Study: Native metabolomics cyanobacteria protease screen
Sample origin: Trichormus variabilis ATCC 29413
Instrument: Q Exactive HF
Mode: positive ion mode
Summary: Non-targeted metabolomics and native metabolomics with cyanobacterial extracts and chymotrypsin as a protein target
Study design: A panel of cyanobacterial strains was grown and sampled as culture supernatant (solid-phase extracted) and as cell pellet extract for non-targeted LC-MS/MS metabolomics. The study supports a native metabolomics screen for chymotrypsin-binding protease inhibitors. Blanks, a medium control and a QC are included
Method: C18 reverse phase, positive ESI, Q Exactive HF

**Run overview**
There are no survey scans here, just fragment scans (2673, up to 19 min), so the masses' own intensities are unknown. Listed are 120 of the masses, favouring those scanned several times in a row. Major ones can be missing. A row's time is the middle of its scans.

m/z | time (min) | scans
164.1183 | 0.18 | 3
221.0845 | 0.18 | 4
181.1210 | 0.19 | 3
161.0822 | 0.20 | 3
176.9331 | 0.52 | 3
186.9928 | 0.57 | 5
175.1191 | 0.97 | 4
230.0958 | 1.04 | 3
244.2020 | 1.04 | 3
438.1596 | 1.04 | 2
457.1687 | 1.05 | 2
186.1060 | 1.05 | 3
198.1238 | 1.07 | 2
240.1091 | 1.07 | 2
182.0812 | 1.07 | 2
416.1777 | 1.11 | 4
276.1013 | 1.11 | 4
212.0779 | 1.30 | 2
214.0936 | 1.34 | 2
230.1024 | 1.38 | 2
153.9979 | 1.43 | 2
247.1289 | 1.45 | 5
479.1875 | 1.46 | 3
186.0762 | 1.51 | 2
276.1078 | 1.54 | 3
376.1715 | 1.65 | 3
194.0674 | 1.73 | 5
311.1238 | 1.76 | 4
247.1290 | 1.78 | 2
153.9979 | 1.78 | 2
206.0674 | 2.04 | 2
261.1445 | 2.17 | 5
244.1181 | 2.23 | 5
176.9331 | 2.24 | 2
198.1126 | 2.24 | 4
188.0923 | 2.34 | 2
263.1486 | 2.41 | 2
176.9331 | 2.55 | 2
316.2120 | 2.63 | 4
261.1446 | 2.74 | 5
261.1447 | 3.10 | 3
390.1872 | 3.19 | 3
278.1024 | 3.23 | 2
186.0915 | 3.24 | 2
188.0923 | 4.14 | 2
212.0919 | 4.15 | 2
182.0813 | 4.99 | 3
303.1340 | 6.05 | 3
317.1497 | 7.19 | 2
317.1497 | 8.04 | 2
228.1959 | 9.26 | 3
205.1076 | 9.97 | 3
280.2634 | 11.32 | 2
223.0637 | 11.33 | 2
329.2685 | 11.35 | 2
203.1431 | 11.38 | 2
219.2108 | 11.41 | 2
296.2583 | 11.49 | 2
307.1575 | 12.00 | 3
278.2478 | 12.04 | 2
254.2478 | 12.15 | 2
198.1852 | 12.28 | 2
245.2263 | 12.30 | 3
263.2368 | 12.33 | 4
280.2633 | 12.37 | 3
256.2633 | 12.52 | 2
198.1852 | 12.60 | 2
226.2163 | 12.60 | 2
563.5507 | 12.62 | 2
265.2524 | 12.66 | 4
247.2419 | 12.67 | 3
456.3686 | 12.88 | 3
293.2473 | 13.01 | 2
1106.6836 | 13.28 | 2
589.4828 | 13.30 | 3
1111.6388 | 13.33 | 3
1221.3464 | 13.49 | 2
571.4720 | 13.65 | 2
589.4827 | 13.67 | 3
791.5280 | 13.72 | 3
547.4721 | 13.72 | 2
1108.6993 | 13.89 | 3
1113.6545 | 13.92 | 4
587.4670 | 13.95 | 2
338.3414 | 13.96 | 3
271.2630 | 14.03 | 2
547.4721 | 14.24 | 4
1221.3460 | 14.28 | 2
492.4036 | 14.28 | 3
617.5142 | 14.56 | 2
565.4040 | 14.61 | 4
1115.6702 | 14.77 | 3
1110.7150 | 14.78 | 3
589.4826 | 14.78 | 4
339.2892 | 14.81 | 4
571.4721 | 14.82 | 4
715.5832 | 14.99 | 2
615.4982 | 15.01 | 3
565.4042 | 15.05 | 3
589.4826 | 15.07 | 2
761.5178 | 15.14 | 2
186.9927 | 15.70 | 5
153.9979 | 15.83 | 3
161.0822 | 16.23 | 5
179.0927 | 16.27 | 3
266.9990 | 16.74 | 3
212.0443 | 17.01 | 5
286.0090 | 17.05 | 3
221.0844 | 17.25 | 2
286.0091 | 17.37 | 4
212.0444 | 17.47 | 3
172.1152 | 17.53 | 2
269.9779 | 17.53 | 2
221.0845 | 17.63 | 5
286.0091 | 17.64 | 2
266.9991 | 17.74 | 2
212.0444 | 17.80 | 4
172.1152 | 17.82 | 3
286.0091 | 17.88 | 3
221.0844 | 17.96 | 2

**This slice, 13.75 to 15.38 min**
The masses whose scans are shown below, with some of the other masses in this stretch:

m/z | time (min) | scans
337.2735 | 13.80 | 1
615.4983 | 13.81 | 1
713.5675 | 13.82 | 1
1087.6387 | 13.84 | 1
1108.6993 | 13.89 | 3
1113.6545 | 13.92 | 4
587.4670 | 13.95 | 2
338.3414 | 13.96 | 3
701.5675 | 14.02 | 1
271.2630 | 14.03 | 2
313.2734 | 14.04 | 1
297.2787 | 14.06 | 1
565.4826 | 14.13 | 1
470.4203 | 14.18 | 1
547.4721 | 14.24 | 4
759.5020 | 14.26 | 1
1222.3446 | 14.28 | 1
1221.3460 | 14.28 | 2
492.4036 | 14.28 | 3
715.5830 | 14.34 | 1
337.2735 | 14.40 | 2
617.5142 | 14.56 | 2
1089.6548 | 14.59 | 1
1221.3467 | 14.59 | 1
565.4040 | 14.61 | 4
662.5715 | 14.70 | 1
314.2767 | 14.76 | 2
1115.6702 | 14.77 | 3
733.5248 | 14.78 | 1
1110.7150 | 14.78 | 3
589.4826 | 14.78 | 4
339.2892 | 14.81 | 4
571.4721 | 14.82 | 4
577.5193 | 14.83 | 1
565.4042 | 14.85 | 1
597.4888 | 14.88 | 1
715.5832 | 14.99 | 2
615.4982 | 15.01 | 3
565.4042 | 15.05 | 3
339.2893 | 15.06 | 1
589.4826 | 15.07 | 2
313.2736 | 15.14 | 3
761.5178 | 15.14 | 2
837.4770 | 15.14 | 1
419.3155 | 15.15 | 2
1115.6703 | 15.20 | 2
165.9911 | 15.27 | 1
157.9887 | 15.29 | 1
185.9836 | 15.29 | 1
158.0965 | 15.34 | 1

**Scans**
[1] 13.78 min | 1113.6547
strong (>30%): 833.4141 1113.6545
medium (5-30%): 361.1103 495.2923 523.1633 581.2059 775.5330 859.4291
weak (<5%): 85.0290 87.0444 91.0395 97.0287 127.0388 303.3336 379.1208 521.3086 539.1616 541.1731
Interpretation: Small ions: 97.0287 C5H5O2+, 87.0444 C4H7O2+, 85.0290 C4H5O2+.

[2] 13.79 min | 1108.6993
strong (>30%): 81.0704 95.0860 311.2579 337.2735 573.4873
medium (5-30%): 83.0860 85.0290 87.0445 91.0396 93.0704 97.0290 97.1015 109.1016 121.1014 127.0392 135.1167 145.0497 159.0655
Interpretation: Small ions: 159.0655 C7H11O4+, 145.0497 C6H9O4+, 135.1167 C10H15+, 127.0392 C6H7O3+, 121.1014 C9H13+, 109.1016 C8H13+, 97.1015 C7H13+, 97.0290 C5H5O2+, 95.0860 C7H11+, 93.0704 C7H9+, 91.0396 C3H7O3+, 87.0445 C4H7O2+, 85.0290 C4H5O2+, 83.0860 C6H11+, 81.0704 C6H9+.

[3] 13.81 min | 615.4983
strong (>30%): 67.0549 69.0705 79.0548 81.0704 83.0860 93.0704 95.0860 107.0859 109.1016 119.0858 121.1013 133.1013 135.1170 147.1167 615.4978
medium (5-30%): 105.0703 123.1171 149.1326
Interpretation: C39H67O5+; most likely C39H66O5 as [M+H]+. No structure assigned. (p = 0.96).
Peak assignments: m/z 67.0549 C5H7+; m/z 69.0705 C5H9+; m/z 79.0548 C6H7+; m/z 81.0704 C6H9+; m/z 83.0860 C6H11+; m/z 93.0704 C7H9+; m/z 95.0860 C7H11+; m/z 105.0703 C8H9+; m/z 107.0859 C8H11+; m/z 109.1016 C8H13+; m/z 119.0858 C9H11+; m/z 121.1013 C9H13+; m/z 123.1171 C9H15+; m/z 133.1013 C10H13+; m/z 135.1170 C10H15+; m/z 147.1167 C11H15+; m/z 149.1326 C11H17+; m/z 615.4978 C39H67O5+ (precursor)

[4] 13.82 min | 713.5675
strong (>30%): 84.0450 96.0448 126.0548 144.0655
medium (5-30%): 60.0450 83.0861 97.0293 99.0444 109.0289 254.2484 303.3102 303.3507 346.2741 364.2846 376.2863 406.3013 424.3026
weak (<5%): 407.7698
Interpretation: Formula candidates: C40H77N2O8+, score 0.34. Small ions: 144.0655 C6H10NO3+, 126.0548 C6H8NO2+, 109.0289 C6H5O2+, 99.0444 C5H7O2+, 96.0448 C5H6NO+, 84.0450 C4H6NO+, 83.0861 C6H11+, 60.0450 C2H6NO+. Often a marker: 84.0450 (glutamate or glutamine fragment); isomers are possible.

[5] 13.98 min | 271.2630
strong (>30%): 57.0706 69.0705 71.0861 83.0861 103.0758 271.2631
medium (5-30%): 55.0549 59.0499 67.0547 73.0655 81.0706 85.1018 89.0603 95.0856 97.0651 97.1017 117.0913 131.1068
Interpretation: C17H35O2+; most likely C17H34O2 as [M+H]+. No structure assigned. (p = 0.99).
Candidates for C17H34O2 [M+H]+, with the chance of each: Methyl hexadecanoate, CCCCCCCCCCCCCCCC(=O)OC 38%; none of these 62%
Peak assignments: m/z 55.0549 C4H7+; m/z 57.0706 C4H9+; m/z 59.0499 C3H7O+; m/z 67.0547 C5H7+; m/z 69.0705 C5H9+; m/z 71.0861 C5H11+; m/z 73.0655 C4H9O+ (loss of C13H26O); m/z 81.0706 C6H9+; m/z 83.0861 C6H11+ (loss of C11H24O2); m/z 85.1018 C6H13+ (loss of C11H22O2); m/z 95.0856 C7H11+; m/z 97.0651 C6H9O+; m/z 97.1017 C7H13+ (loss of C10H22O2); m/z 103.0758 C5H11O2+ (loss of C12H24); m/z 117.0913 C6H13O2+ (loss of C11H22); m/z 131.1068 C7H15O2+ (loss of C10H20); m/z 271.2631 C17H35O2+ (precursor)

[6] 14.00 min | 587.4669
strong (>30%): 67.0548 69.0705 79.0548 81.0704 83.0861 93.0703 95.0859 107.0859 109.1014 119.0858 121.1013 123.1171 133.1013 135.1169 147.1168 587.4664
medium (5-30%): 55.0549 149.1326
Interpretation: Tentative composition C37H63O5+.
Peak assignments: m/z 55.0549 C4H7+; m/z 67.0548 C5H7+; m/z 69.0705 C5H9+; m/z 79.0548 C6H7+; m/z 81.0704 C6H9+; m/z 83.0861 C6H11+; m/z 93.0703 C7H9+; m/z 95.0859 C7H11+; m/z 107.0859 C8H11+; m/z 109.1014 C8H13+; m/z 119.0858 C9H11+; m/z 121.1013 C9H13+; m/z 123.1171 C9H15+; m/z 133.1013 C10H13+; m/z 135.1169 C10H15+; m/z 147.1168 C11H15+; m/z 149.1326 C11H17+; m/z 587.4664 C37H63O5+ (precursor)

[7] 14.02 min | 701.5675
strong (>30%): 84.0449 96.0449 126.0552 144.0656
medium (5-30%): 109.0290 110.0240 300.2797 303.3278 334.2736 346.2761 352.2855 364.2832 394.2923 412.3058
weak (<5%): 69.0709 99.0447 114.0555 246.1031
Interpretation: Small ions: 144.0656 C6H10NO3+, 126.0552 C6H8NO2+, 110.0240 C5H4NO2+, 109.0290 C6H5O2+, 96.0449 C5H6NO+, 84.0449 C4H6NO+. Often a marker: 84.0449 (glutamate or glutamine fragment); isomers are possible.

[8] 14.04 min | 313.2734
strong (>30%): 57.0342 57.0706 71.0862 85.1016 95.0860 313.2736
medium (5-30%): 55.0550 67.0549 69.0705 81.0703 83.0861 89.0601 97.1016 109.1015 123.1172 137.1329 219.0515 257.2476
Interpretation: Likely the lipid MG 16:0 (C19H38O4, [M+H-H2O]+). (p = 0.84).
Peak assignments: m/z 55.0550 C4H7+; m/z 57.0342 C3H5O+; m/z 57.0706 C4H9+; m/z 67.0549 C5H7+; m/z 69.0705 C5H9+; m/z 71.0862 C5H11+; m/z 81.0703 C6H9+; m/z 83.0861 C6H11+; m/z 85.1016 C6H13+; m/z 95.0860 C7H11+; m/z 97.1016 C7H13+; m/z 109.1015 C8H13+; m/z 123.1172 C9H15+ (loss of C10H22O3); m/z 137.1329 C10H17+ (loss of C9H20O3); m/z 257.2476 C16H33O2+ (loss of C3H4O); m/z 313.2736 C19H37O3+ (precursor)

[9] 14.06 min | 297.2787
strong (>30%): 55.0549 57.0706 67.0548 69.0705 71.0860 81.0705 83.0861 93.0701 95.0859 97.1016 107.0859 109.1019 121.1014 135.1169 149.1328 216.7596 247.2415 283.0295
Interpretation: Tentatively the lipid FA 18:1 methyl ester (C19H36O2, [M+H]+). (p = 0.64).
Peak assignments: m/z 55.0549 C4H7+; m/z 57.0706 C4H9+; m/z 67.0548 C5H7+; m/z 69.0705 C5H9+; m/z 71.0860 C5H11+; m/z 81.0705 C6H9+; m/z 83.0861 C6H11+; m/z 93.0701 C7H9+; m/z 95.0859 C7H11+; m/z 97.1016 C7H13+; m/z 107.0859 C8H11+; m/z 109.1019 C8H13+ (loss of C11H24O2); m/z 121.1014 C9H13+; m/z 135.1169 C10H15+; m/z 149.1328 C11H17+

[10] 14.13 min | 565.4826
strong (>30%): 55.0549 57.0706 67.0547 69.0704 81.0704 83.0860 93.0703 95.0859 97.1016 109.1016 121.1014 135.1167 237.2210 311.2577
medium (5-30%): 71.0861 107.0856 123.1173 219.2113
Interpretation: C35H65O5+; most likely C35H64O5 as [M+H]+. No structure assigned. (p = 0.93). Likely class: Glycerolipids.
Peak assignments: m/z 55.0549 C4H7+; m/z 57.0706 C4H9+; m/z 67.0547 C5H7+; m/z 69.0704 C5H9+; m/z 71.0861 C5H11+; m/z 81.0704 C6H9+; m/z 83.0860 C6H11+; m/z 93.0703 C7H9+; m/z 95.0859 C7H11+; m/z 97.1016 C7H13+; m/z 107.0856 C8H11+; m/z 109.1016 C8H13+; m/z 121.1014 C9H13+; m/z 123.1173 C9H15+; m/z 135.1167 C10H15+; m/z 219.2113 C16H27+; m/z 237.2210 C16H29O+

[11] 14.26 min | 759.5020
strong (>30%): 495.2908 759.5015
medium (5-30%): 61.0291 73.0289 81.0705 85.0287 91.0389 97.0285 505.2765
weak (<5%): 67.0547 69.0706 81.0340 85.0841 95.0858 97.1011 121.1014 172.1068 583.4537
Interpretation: Small ions: 121.1014 C9H13+, 97.1011 C7H13+, 97.0285 C5H5O2+, 95.0858 C7H11+, 91.0389 C3H7O3+, 85.0287 C4H5O2+, 81.0705 C6H9+, 81.0340 C5H5O+, 73.0289 C3H5O2+, 67.0547 C5H7+, 61.0291 C2H5O2+.

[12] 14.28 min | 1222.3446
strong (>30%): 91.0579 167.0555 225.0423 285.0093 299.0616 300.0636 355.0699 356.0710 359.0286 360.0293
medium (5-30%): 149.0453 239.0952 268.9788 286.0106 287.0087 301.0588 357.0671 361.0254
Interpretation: Likely siloxane background ion. (p = 0.95)

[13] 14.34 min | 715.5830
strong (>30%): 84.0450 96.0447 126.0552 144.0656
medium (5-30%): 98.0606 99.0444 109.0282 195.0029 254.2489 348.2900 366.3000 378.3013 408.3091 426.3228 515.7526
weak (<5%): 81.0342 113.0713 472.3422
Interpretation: Formula candidates: C40H79N2O8+, score 0.72. If C40H79N2O8+: peaks explained: 426.3228 C24H44NO5+, 378.3013 C23H40NO3+, 348.2900 C22H38NO2+, 254.2489 C16H32NO+, 144.0656 C6H10NO3+, 126.0552 C6H8NO2+, 113.0713 C5H9N2O+, 109.0282 C6H5O2+, 99.0444 C5H7O2+, 98.0606 C5H8NO+, 96.0447 C5H6NO+, 84.0450 C4H6NO+, 81.0342 C5H5O+.

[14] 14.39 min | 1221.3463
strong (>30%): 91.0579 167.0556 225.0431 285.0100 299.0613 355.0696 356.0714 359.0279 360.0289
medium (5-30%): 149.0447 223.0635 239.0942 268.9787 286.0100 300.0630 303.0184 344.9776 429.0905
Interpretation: Likely siloxane background ion. (p = 0.95)

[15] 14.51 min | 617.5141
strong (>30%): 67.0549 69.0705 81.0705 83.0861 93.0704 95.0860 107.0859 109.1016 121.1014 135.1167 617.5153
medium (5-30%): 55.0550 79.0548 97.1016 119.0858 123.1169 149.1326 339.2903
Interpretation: Tentative composition C39H69O5+.
Peak assignments: m/z 55.0550 C4H7+; m/z 67.0549 C5H7+; m/z 69.0705 C5H9+; m/z 79.0548 C6H7+; m/z 81.0705 C6H9+; m/z 83.0861 C6H11+; m/z 93.0704 C7H9+; m/z 95.0860 C7H11+; m/z 97.1016 C7H13+; m/z 107.0859 C8H11+; m/z 109.1016 C8H13+; m/z 119.0858 C9H11+; m/z 121.1014 C9H13+; m/z 123.1169 C9H15+; m/z 135.1167 C10H15+; m/z 149.1326 C11H17+; m/z 339.2903 C21H39O3+; m/z 617.5153 C39H69O5+ (precursor)

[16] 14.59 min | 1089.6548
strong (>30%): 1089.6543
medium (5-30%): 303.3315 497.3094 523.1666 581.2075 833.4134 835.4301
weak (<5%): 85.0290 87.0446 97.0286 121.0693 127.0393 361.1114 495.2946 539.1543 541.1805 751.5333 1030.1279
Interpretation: Small ions: 127.0393 C6H7O3+, 97.0286 C5H5O2+, 87.0446 C4H7O2+, 85.0290 C4H5O2+.

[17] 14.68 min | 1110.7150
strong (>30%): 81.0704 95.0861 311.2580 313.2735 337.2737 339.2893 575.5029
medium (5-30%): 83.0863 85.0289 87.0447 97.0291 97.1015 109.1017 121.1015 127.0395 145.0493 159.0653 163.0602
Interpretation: Small ions: 127.0395 C6H7O3+, 121.1015 C9H13+, 109.1017 C8H13+, 97.1015 C7H13+, 97.0291 C5H5O2+, 95.0861 C7H11+, 87.0447 C4H7O2+, 85.0289 C4H5O2+, 83.0863 C6H11+, 81.0704 C6H9+.

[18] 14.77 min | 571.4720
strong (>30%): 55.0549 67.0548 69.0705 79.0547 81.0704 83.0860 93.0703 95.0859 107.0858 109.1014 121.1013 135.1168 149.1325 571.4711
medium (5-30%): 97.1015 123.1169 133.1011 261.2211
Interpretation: The ion is C37H63O4+. (p = 0.93).
Peak assignments: m/z 55.0549 C4H7+; m/z 67.0548 C5H7+; m/z 69.0705 C5H9+; m/z 79.0547 C6H7+; m/z 81.0704 C6H9+; m/z 83.0860 C6H11+; m/z 93.0703 C7H9+; m/z 95.0859 C7H11+; m/z 97.1015 C7H13+; m/z 107.0858 C8H11+; m/z 109.1014 C8H13+; m/z 121.1013 C9H13+; m/z 123.1169 C9H15+; m/z 133.1011 C10H13+; m/z 135.1168 C10H15+; m/z 149.1325 C11H17+; m/z 261.2211 C18H29O+; m/z 571.4711 C37H63O4+ (precursor)

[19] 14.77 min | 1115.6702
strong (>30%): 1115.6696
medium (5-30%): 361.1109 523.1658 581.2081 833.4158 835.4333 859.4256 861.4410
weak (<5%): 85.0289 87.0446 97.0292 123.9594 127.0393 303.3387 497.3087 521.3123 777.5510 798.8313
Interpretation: Small ions: 127.0393 C6H7O3+, 97.0292 C5H5O2+, 87.0446 C4H7O2+, 85.0289 C4H5O2+.

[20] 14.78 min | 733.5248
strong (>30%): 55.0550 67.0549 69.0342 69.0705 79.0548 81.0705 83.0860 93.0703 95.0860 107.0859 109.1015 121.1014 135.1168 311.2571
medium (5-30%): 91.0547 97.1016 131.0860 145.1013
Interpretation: Formula C43H72O9 ([M+H]+), rings plus double bonds: 8. No structure assigned.
Peak assignments: m/z 55.0550 C4H7+; m/z 67.0549 C5H7+; m/z 69.0342 C4H5O+; m/z 69.0705 C5H9+; m/z 79.0548 C6H7+; m/z 81.0705 C6H9+; m/z 83.0860 C6H11+; m/z 91.0547 C7H7+; m/z 93.0703 C7H9+; m/z 95.0860 C7H11+; m/z 97.1016 C7H13+; m/z 107.0859 C8H11+; m/z 109.1015 C8H13+; m/z 121.1014 C9H13+; m/z 131.0860 C10H11+; m/z 135.1168 C10H15+; m/z 145.1013 C11H13+

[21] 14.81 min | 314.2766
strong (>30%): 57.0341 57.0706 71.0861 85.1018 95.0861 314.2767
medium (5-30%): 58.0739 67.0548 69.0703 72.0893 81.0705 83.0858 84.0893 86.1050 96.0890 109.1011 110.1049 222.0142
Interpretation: Tentatively the lipid MG 16:0 (C19H38O4, [M+H-H2O]+). The selected precursor is its M+1 isotope peak. (p = 0.68)

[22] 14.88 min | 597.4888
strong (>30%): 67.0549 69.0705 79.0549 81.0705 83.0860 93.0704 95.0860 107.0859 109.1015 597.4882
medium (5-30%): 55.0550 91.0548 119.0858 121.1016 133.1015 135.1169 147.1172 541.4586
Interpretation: Tentative composition C39H65O4+. This ion alone may not settle the call. (p = 0.64).
Peak assignments: m/z 55.0550 C4H7+; m/z 67.0549 C5H7+; m/z 69.0705 C5H9+; m/z 79.0549 C6H7+; m/z 81.0705 C6H9+; m/z 83.0860 C6H11+; m/z 91.0548 C7H7+; m/z 93.0704 C7H9+; m/z 95.0860 C7H11+; m/z 107.0859 C8H11+; m/z 109.1015 C8H13+; m/z 119.0858 C9H11+; m/z 121.1016 C9H13+; m/z 133.1015 C10H13+; m/z 135.1169 C10H15+; m/z 147.1172 C11H15+; m/z 597.4882 C39H65O4+ (precursor)

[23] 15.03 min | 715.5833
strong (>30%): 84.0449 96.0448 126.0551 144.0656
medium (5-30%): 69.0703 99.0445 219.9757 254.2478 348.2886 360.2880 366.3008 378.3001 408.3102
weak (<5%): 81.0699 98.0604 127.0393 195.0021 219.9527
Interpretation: Formula candidates: C40H79N2O8+, score 0.43. Small ions: 144.0656 C6H10NO3+, 126.0551 C6H8NO2+, 99.0445 C5H7O2+, 96.0448 C5H6NO+, 84.0449 C4H6NO+, 69.0703 C5H9+. Often a marker: 84.0449 (glutamate or glutamine fragment); isomers are possible.

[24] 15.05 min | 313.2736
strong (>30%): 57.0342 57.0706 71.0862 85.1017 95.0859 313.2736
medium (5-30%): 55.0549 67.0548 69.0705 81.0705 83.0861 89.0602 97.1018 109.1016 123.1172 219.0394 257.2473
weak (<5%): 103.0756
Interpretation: Likely the lipid MG 16:0 (C19H38O4, [M+H-H2O]+). (p = 0.84).
Peak assignments: m/z 55.0549 C4H7+; m/z 57.0342 C3H5O+; m/z 57.0706 C4H9+; m/z 67.0548 C5H7+; m/z 69.0705 C5H9+; m/z 71.0862 C5H11+; m/z 81.0705 C6H9+; m/z 83.0861 C6H11+; m/z 85.1017 C6H13+; m/z 95.0859 C7H11+; m/z 97.1018 C7H13+; m/z 103.0756 C5H11O2+; m/z 109.1016 C8H13+; m/z 123.1172 C9H15+ (loss of C10H22O3); m/z 313.2736 C19H37O3+ (precursor)

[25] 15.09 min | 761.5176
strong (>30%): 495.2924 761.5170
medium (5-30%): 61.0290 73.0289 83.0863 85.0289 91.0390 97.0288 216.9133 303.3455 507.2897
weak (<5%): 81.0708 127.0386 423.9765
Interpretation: Small ions: 97.0288 C5H5O2+, 91.0390 C3H7O3+, 85.0289 C4H5O2+, 73.0289 C3H5O2+, 61.0290 C2H5O2+.

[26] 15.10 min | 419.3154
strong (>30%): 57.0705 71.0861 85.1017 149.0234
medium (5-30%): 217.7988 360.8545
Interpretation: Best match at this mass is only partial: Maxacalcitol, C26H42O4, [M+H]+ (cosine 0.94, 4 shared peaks). Formula candidates: C26H43O4+, score 0.90. If right, neutral C26H42O4, [M+H]+. If C26H43O4+: peaks explained: 149.0234 C8H5O3+, 85.1017 C6H13+, 71.0861 C5H11+, 57.0705 C4H9+.

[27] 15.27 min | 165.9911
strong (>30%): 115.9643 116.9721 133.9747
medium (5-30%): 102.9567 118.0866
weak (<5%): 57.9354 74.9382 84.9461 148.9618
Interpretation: Likely inorganic or metal-containing ion. (p = 0.80)

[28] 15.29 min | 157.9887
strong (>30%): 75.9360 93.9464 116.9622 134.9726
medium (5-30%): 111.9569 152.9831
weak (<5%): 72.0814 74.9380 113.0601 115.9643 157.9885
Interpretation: Likely inorganic or metal-containing ion. (p = 0.80)

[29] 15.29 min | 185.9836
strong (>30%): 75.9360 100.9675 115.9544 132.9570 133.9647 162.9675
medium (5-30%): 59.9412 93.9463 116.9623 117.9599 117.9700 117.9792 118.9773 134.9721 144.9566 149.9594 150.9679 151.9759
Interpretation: Likely inorganic or metal-containing ion. (p = 0.80)

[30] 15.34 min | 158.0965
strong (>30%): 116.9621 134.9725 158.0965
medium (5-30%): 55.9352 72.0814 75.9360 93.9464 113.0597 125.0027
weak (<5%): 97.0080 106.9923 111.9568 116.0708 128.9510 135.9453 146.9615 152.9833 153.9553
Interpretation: No annotation.

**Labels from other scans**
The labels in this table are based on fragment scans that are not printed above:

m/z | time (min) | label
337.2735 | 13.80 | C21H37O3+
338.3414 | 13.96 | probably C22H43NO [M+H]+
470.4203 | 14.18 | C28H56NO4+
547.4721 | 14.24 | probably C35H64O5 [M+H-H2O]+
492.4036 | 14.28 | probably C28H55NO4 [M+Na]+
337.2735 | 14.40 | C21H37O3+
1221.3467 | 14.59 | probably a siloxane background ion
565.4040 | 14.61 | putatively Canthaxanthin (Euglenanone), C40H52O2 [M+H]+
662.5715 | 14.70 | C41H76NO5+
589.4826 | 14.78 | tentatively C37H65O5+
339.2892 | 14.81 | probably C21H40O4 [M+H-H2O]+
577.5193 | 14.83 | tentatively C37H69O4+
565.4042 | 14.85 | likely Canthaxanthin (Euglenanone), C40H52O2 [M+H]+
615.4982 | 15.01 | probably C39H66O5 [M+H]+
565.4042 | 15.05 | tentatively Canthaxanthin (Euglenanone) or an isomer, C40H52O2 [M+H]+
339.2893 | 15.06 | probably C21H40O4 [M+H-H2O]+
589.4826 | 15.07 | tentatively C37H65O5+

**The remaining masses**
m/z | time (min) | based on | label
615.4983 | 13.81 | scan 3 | probably C39H66O5 [M+H]+
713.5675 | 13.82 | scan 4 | unassigned
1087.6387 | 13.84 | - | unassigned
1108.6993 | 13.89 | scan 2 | unassigned
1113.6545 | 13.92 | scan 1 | unassigned
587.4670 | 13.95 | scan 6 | tentatively C37H63O5+
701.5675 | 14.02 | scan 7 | unassigned
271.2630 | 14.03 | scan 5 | probably C17H34O2 [M+H]+
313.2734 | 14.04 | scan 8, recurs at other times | likely MG 16:0, C19H38O4 [M+H-H2O]+ (perhaps background, or a peak's tail)
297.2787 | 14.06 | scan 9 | tentatively FA 18:1 methyl ester, C19H36O2 [M+H]+
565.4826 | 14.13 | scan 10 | probably C35H64O5 [M+H]+
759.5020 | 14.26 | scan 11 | unassigned
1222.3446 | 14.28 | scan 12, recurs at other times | probably a siloxane background ion (perhaps background, or a peak's tail)
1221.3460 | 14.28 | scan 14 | probably a siloxane background ion
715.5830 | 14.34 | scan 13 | unassigned
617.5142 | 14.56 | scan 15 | tentatively C39H69O5+
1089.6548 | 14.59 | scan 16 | unassigned
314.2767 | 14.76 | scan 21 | perhaps an isotope peak of C19H37O3+
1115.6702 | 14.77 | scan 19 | unassigned
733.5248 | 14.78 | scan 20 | probably C43H72O9 [M+H]+
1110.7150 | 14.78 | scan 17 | unassigned
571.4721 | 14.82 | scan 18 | C37H63O4+
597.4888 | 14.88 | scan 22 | tentatively C39H65O4+
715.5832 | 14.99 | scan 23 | unassigned
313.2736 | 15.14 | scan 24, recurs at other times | likely MG 16:0, C19H38O4 [M+H-H2O]+ (perhaps background, or a peak's tail)
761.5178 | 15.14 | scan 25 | unassigned
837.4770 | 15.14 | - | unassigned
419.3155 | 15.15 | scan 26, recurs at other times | unassigned (perhaps background, or a peak's tail)
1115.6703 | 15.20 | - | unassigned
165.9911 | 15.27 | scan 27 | probably an inorganic or metal-containing ion
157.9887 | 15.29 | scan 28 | probably an inorganic or metal-containing ion
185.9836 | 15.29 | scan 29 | probably an inorganic or metal-containing ion
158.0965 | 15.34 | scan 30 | unassigned